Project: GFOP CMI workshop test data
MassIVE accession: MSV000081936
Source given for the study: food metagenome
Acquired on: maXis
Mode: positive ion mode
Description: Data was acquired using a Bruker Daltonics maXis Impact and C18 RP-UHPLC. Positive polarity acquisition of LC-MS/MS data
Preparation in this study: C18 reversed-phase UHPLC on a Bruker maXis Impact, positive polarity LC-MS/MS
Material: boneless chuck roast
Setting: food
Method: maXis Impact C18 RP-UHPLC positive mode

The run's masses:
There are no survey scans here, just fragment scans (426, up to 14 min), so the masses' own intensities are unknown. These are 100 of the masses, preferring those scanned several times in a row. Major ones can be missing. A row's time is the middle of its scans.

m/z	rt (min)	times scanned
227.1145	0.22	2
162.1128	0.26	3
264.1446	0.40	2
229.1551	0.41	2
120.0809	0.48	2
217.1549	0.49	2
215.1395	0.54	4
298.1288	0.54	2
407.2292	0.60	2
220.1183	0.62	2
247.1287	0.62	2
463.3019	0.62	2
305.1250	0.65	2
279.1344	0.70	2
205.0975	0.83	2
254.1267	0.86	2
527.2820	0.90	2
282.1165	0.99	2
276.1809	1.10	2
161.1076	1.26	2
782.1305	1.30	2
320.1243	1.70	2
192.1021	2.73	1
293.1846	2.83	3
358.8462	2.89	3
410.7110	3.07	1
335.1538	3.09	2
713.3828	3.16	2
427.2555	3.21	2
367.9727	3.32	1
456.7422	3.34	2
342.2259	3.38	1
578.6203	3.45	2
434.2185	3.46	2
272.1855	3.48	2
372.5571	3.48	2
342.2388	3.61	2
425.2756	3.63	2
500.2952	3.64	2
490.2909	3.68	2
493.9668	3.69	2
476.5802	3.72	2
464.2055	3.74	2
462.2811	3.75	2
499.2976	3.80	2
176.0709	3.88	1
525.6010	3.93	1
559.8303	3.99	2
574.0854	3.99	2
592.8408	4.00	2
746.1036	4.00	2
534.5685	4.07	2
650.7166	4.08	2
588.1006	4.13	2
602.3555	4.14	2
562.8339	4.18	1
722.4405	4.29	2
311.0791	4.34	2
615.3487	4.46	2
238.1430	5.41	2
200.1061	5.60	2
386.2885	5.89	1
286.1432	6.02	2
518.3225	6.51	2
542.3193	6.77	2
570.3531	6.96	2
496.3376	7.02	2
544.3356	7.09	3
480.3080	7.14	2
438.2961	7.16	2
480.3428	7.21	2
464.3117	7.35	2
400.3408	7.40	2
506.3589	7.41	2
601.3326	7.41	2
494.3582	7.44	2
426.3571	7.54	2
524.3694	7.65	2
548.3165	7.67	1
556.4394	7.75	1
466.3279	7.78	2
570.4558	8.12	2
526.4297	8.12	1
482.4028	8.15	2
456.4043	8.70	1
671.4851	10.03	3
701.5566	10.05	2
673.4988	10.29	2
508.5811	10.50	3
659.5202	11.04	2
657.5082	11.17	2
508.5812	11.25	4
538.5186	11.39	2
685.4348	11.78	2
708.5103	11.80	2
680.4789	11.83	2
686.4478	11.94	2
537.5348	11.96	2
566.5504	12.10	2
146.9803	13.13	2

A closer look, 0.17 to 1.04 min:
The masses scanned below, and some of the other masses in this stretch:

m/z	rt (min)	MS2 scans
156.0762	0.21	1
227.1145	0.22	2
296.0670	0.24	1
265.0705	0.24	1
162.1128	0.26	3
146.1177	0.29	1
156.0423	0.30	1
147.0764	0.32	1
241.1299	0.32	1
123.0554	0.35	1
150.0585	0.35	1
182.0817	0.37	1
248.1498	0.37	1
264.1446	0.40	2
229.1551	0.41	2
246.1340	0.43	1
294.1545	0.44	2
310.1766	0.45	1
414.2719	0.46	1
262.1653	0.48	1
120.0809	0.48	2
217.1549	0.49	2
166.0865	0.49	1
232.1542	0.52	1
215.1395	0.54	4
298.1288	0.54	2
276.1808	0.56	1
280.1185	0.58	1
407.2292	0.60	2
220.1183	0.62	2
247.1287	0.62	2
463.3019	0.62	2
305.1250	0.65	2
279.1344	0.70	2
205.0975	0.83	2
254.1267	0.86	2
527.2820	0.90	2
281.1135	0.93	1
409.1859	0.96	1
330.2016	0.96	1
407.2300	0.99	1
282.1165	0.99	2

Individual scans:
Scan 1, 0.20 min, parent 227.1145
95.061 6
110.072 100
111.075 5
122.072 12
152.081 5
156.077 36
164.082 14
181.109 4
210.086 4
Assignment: [M+H]+, C9H14N4O3, NCCC(O)=NC(Cc1cnc[nH]1)C(=O)O, Carnosine [level 2] Stereochemistry is not determined. (Organic acids and derivatives / Peptidomimetics).
Fragment ions:
- 210.086 = C9H12N3O3+ (NH3 lost)
- 181.109 = C8H13N4O+ (CH2O2 lost)
- 164.082 = C8H10N3O+ (CH5NO2 lost)
- 156.077 = C6H10N3O2+ (C3H5NO lost)
- 152.081 = C7H10N3O+ (C2H5NO2 lost)
- 122.072 = C6H8N3+
- 110.072 = C5H8N3+ histidine immonium
- 95.061 = C5H7N2+

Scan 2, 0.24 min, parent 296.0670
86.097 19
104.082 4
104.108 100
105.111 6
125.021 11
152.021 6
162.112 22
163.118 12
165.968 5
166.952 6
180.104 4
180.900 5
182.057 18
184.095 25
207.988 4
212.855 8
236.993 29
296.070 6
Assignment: Neutral losses: C3H9N to 236.993. Low-mass fragments fit 104.108 C5H14NO+, 86.097 C5H12N+. Possible markers: 104.108 (choline), 86.097 (leucine or isoleucine immonium).

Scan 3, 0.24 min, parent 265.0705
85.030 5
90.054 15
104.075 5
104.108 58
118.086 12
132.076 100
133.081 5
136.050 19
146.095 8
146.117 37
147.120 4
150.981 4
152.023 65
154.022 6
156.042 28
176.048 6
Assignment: Elutes with scan 1, and the two masses fit one molecule, C9H14N4O3, as [M+H]+ there and [M+K]+ here. Going by this scan only: Low-mass fragments fit 118.086 C5H12NO2+, 104.108 C5H14NO+, 90.054 C3H8NO2+. Possible markers: 104.108 (choline).

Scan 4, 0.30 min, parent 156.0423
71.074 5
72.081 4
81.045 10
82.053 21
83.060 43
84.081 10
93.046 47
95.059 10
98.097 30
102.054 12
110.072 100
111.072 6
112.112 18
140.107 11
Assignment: Low-mass fragments fit 81.045 C4H5N2+.

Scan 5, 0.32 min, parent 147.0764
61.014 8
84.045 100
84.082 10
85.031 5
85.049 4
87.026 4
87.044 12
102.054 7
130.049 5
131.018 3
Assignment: Ranked ion formulas (unconfirmed): C5H11N2O3+ 0.69. If right, neutral C5H10N2O3, [M+H]+. If C5H11N2O3+: assigned ions: 130.049 C5H8NO3+, 102.054 C4H8NO2+, 87.044 C4H7O2+, 84.045 C4H6NO+. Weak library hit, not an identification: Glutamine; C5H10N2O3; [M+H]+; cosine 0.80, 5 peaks.

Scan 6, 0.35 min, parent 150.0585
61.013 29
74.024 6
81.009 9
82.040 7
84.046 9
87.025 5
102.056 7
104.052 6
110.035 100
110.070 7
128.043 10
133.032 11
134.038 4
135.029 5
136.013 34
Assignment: Best ion formula, uncertain: C5H12NO2S+. Some main peaks are unassigned, so the spectrum may be mixed.

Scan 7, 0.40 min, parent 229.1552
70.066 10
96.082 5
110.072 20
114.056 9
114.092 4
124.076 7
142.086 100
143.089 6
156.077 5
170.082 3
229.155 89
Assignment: Likely Tmap, CC(C(=O)N1CCCC1C(=O)[O-])[N+](C)(C)C (C11H21N2O3, [M]+).
Chance of each structure for C11H20N2O3 [M]+:
- Tmap, CC(C(=O)N1CCCC1C(=O)[O-])[N+](C)(C)C: 77%
- not listed: 23%
Fragment ions:
- 229.155 = C11H21N2O3+ (precursor)
- 142.086 = C7H12NO2+ (C4H9NO lost)
- 124.076 = C7H10NO+
- 114.092 = C6H12NO+
- 114.056 = C5H8NO2+
- 96.082 = C6H10N+
- 70.066 = C4H8N+ pyrrolinium (proline/pyrrolidine immonium)

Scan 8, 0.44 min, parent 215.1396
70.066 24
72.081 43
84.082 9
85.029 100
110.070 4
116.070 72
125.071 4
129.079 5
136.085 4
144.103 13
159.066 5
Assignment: C10H19N2O3+; most likely C10H18N2O3 as [M+H]+. No structure assigned. Likely class: Carboxylic acids and derivatives.
Fragment ions:
- 144.103 = C7H14NO2+ (C3H5NO lost)
- 116.070 = C5H10NO2+ (C5H9NO lost)
- 85.029 = C4H5O2+
- 84.082 = C5H10N+
- 72.081 = C4H10N+
- 70.066 = C4H8N+

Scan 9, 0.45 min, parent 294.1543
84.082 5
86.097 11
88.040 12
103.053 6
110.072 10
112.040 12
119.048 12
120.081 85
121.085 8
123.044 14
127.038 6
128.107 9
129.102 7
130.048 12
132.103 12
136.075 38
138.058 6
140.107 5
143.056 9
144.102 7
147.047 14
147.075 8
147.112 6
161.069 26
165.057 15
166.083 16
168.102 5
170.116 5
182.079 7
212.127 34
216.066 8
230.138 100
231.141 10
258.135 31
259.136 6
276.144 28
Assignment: [M+H]+ of C12H23NO7; a weak lead is CC(C)CC(NC(C=O)C(O)C(O)C(O)CO)C(=O)O or something close to it.
Chance of each structure for C12H23NO7 [M+H]+:
- CC(C)CC(NC(C=O)C(O)C(O)C(O)CO)C(=O)O: 38%
- CCC(C)C(NC(C=O)C(O)C(O)C(O)CO)C(=O)O (in silico): 5%
- not listed: 57%
Fragment ions:
- 276.144 = C12H22NO6+ (H2O lost)
- 258.135 = C12H20NO5+ (2 H2O lost)
- 230.138 = C11H20NO4+ (CH2O2 + H2O lost)
- 212.127 = C11H18NO3+
- 182.079 = C9H12NO3+
- 168.102 = C9H14NO2+
- 144.102 = C7H14NO2+
- 140.107 = C8H14NO+
- 136.075 = C8H10NO+
- 130.048 = C5H8NO3+
- 128.107 = C7H14NO+
- 127.038 = C6H7O3+
- 123.044 = C7H7O2+
- 120.081 = C8H10N+
- 119.048 = C8H7O+
- 112.040 = C5H6NO2+
- 88.040 = C3H6NO2+
- 86.097 = C5H12N+
- 84.082 = C5H10N+

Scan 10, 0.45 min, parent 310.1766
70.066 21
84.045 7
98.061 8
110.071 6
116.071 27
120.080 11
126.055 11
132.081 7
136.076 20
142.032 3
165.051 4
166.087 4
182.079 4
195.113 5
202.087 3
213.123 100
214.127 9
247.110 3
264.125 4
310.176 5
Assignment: Low-mass fragments fit 132.081 C9H10N+, 116.071 C5H10NO2+, 98.061 C5H8NO+, 84.045 C4H6NO+, 70.066 C4H8N+. Possible markers: 70.066 (proline immonium). Ranked ion formulas (unconfirmed): C13H29NO5P+ 0.31.

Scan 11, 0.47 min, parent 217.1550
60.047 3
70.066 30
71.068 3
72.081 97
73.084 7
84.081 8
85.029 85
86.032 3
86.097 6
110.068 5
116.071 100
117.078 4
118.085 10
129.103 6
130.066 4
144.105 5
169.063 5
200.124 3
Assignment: C10H21N2O3+; most likely C10H20N2O3 as [M+H]+. No structure assigned.
Chance of each structure for C10H20N2O3 [M+H]+:
- Valylvaline, CC(C)C(N)C(=O)NC(C(=O)O)C(C)C: 21%
- 2-(2-aminopentanoylamino)-3-methylbutanoic acid, CCCC(N)C(=O)NC(C(=O)O)C(C)C: 3%
- not listed: 76%
Fragment ions:
- 129.103 = C6H13N2O+ (C4H8O2 lost)
- 118.085 = C5H12NO2+ (C5H9NO lost)
- 116.071 = C5H10NO2+
- 86.097 = C5H12N+
- 85.029 = C4H5O2+
- 84.081 = C5H10N+
- 72.081 = C4H10N+
- 70.066 = C4H8N+

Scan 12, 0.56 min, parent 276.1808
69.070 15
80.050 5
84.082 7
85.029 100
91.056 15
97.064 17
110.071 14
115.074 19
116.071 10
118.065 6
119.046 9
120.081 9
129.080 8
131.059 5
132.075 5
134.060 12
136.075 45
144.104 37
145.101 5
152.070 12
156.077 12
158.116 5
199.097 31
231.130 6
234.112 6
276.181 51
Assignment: Low-mass fragments fit 120.081 C8H10N+, 116.071 C5H10NO2+, 85.029 C4H5O2+, 80.050 C5H6N+, 69.070 C5H9+.

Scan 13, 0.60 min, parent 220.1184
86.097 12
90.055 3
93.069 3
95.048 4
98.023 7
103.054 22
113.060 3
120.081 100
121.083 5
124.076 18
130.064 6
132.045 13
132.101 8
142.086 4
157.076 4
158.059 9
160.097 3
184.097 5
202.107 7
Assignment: [M+H]+ of C9H17NO5; a weak lead is pantothenic acid, CC(C)(CO)C(O)C(=O)NCCC(=O)O or something close to it.
Chance of each structure for C9H17NO5 [M+H]+:
- pantothenic acid, CC(C)(CO)C(O)C(=O)NCCC(=O)O: 37%
- not listed: 63%
Fragment ions:
- 202.107 = C9H16NO4+ (H2O lost)
- 184.097 = C9H14NO3+ (2 H2O lost)
- 142.086 = C7H12NO2+ (C2H6O3 lost)
- 132.101 = C6H14NO2+ (C3H4O3 lost)
- 132.045 = C8H6NO+
- 130.064 = C9H8N+
- 124.076 = C7H10NO+
- 120.081 = C8H10N+
- 103.054 = C8H7+
- 98.023 = C4H4NO2+
- 86.097 = C5H12N+

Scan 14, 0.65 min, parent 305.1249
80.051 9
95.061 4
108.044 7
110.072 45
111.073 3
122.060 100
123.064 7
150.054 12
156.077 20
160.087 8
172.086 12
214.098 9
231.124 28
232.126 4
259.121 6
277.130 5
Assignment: C14H17N4O4+; most likely C14H16N4O4 as [M+H]+. No structure assigned. Likely class: Carboxylic acids and derivatives.
Chance of each structure for C14H16N4O4 [M+H]+:
- O=Cc1cccn1CCC(=O)NC(Cc1cnc[nH]1)C(=O)O (in silico): 14%
- CC(=O)c1cccn1CC(=O)NC(Cc1cnc[nH]1)C(=O)O (in silico): 3%
- not listed: 83%
Fragment ions:
- 277.130 = C13H17N4O3+ (CO lost)
- 259.121 = C13H15N4O2+ (CH2O2 lost)
- 231.124 = C12H15N4O+ (C2H2O3 lost)
- 214.098 = C12H12N3O+ (C2H5NO3 lost)
- 172.086 = C10H10N3+
- 160.087 = C9H10N3+
- 156.077 = C6H10N3O2+
- 150.054 = C8H8NO2+
- 122.060 = C7H8NO+
- 110.072 = C5H8N3+
- 108.044 = C6H6NO+
- 95.061 = C5H7N2+

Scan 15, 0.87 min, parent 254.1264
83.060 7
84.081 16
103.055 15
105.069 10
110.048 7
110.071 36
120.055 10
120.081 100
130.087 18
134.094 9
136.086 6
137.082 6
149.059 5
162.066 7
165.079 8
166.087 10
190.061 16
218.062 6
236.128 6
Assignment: Low-mass fragments fit 130.087 C6H12NO2+, 120.081 C8H10N+, 103.055 C8H7+, 84.081 C5H10N+. Possible markers: 120.081 (phenylalanine immonium), 84.081 (lysine or pipecolate immonium). Ranked ion formulas (unconfirmed): C15H16N3O+ 0.24.

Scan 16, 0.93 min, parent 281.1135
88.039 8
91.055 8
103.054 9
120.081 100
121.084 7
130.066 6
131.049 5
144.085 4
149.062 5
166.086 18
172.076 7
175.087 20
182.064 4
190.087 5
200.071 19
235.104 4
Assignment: Level 2: Asp-Phe | C13H16N2O5 | [M+H]+ | NC(CC(=O)O)C(=O)NC(Cc1ccccc1)C(=O)O.
Fragment ions:
- 200.071 = C12H10NO2+
- 190.087 = C11H12NO2+ (C2H5NO3 lost)
- 175.087 = C10H11N2O+
- 172.076 = C11H10NO+
- 166.086 = C9H12NO2+
- 131.049 = C9H7O+
- 130.066 = C9H8N+
- 120.081 = C8H10N+ phenylalanine immonium
- 103.054 = C8H7+
- 91.055 = C7H7+ benzyl/tropylium
- 88.039 = C3H6NO2+

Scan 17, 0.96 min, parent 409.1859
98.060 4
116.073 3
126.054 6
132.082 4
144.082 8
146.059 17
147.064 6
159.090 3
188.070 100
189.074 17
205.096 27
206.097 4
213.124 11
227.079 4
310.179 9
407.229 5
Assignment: The ion is C22H25N4O4+. Likely class: Indoles and derivatives.
Fragment ions:
- 310.179 = C20H24NO2+ (C2HN3O2 lost)
- 213.124 = C10H17N2O3+
- 205.096 = C11H13N2O2+
- 188.070 = C11H10NO2+
- 146.059 = C9H8NO+
- 144.082 = C10H10N+
- 126.054 = C6H8NO2+
- 98.060 = C5H8NO+

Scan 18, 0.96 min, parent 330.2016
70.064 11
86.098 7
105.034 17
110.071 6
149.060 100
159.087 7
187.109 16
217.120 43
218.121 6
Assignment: [M+H]+ of C15H27N3O5; a weak lead is Ile-Pro-Thr, CCC(C)C(N)C(=O)N1CCCC1C(=O)NC(C(=O)O)C(C)O or something close to it. This scan alone may not settle the call.
Chance of each structure for C15H27N3O5 [M+H]+:
- Ile-Pro-Thr, CCC(C)C(N)C(=O)N1CCCC1C(=O)NC(C(=O)O)C(C)O: 16%
- Leu-Pro-Thr, CC(C)CC(N)C(=O)N1CCCC1C(=O)NC(C(=O)O)C(C)O: 4%
- not listed: 80%
Fragment ions:
- 217.120 = C9H17N2O4+
- 187.109 = C8H15N2O3+
- 149.060 = C9H9O2+
- 110.071 = C5H8N3+
- 105.034 = C7H5O+
- 70.064 = C4H8N+

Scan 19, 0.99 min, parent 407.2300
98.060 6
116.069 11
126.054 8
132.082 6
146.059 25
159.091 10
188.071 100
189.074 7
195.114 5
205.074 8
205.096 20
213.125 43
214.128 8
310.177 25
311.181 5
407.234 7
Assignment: Tentative: FA 14:4 amide of tryptophan (C25H30N2O3, [M+H]+).
Fragment ions:
- 407.234 = C25H31N2O3+ (precursor)
- 213.125 = C10H17N2O3+
- 205.096 = C11H13N2O2+
- 195.114 = C10H15N2O2+
- 188.071 = C11H10NO2+
- 159.091 = C10H11N2+
- 146.059 = C9H8NO+
- 126.054 = C6H8NO2+
- 98.060 = C5H8NO+

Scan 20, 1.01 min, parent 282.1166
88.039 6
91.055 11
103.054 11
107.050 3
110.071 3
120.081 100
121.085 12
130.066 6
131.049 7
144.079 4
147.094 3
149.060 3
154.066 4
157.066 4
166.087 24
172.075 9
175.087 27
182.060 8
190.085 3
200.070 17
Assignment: Low-mass fragments fit 130.066 C9H8N+, 120.081 C8H10N+, 103.054 C8H7+, 91.055 C7H7+, 88.039 C3H6NO2+. Possible markers: 120.081 (phenylalanine immonium).

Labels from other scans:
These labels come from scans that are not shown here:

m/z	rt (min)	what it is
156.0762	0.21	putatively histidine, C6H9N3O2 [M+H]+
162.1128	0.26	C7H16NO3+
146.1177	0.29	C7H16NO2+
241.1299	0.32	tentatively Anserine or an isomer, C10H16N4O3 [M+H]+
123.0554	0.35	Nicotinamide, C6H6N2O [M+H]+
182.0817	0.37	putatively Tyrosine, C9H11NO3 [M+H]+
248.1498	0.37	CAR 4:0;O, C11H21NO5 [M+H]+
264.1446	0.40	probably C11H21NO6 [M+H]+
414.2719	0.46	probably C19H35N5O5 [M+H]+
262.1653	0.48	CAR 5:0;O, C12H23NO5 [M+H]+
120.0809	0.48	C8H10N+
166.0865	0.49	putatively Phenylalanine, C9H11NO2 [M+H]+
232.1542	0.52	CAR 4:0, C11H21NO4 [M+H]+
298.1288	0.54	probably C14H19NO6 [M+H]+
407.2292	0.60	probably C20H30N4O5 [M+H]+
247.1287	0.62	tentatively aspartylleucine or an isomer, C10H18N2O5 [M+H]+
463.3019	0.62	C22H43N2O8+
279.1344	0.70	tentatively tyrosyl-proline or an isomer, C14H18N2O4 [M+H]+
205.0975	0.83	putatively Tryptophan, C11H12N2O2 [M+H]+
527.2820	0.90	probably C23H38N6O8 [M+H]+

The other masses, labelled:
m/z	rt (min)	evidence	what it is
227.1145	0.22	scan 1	putatively Carnosine, C9H14N4O3 [M+H]+
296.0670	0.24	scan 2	unlabelled
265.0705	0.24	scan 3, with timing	probably [M+K]+ of the molecule that gives 227.1145 (putatively Carnosine)
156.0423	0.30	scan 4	unlabelled
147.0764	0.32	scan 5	unlabelled
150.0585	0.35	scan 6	tentatively C5H12NO2S+ (the spectrum may be mixed)
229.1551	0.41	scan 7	likely Tmap, C11H21N2O3 [M]+
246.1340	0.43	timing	probably [M+H-H2O]+ of the molecule that gives 264.1446 (C11H21NO6)
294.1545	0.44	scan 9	tentatively CC(C)CC(NC(C=O)C(O)C(O)C(O)CO)C(=O)O or an isomer, C12H23NO7 [M+H]+
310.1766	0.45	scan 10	unlabelled
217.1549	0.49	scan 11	probably C10H20N2O3 [M+H]+
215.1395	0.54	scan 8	probably C10H18N2O3 [M+H]+
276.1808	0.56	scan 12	unlabelled
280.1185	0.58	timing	probably [M+H-H2O]+ of the molecule that gives 298.1288 (C14H19NO6)
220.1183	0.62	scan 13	tentatively pantothenic acid or an isomer, C9H17NO5 [M+H]+
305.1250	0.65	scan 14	probably C14H16N4O4 [M+H]+
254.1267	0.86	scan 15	unlabelled
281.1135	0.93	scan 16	putatively Asp-Phe, C13H16N2O5 [M+H]+
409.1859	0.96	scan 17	C22H25N4O4+
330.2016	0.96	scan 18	tentatively Ile-Pro-Thr or an isomer, C15H27N3O5 [M+H]+
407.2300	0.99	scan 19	tentatively FA 14:4 amide of tryptophan or an isomer, C25H30N2O3 [M+H]+
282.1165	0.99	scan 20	unlabelled

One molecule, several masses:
- At 0.22 min, 2 masses probably come from one molecule, putatively Carnosine (C9H14N4O3): 227.1145 [M+H]+ and 265.0705 [M+K]+.
- At 0.40 min, 2 masses probably come from one molecule, C11H21NO6: 264.1446 [M+H]+ and 246.1340 [M+H-H2O]+.
- At 0.54 min, 2 masses probably come from one molecule, C14H19NO6: 298.1288 [M+H]+ and 280.1185 [M+H-H2O]+.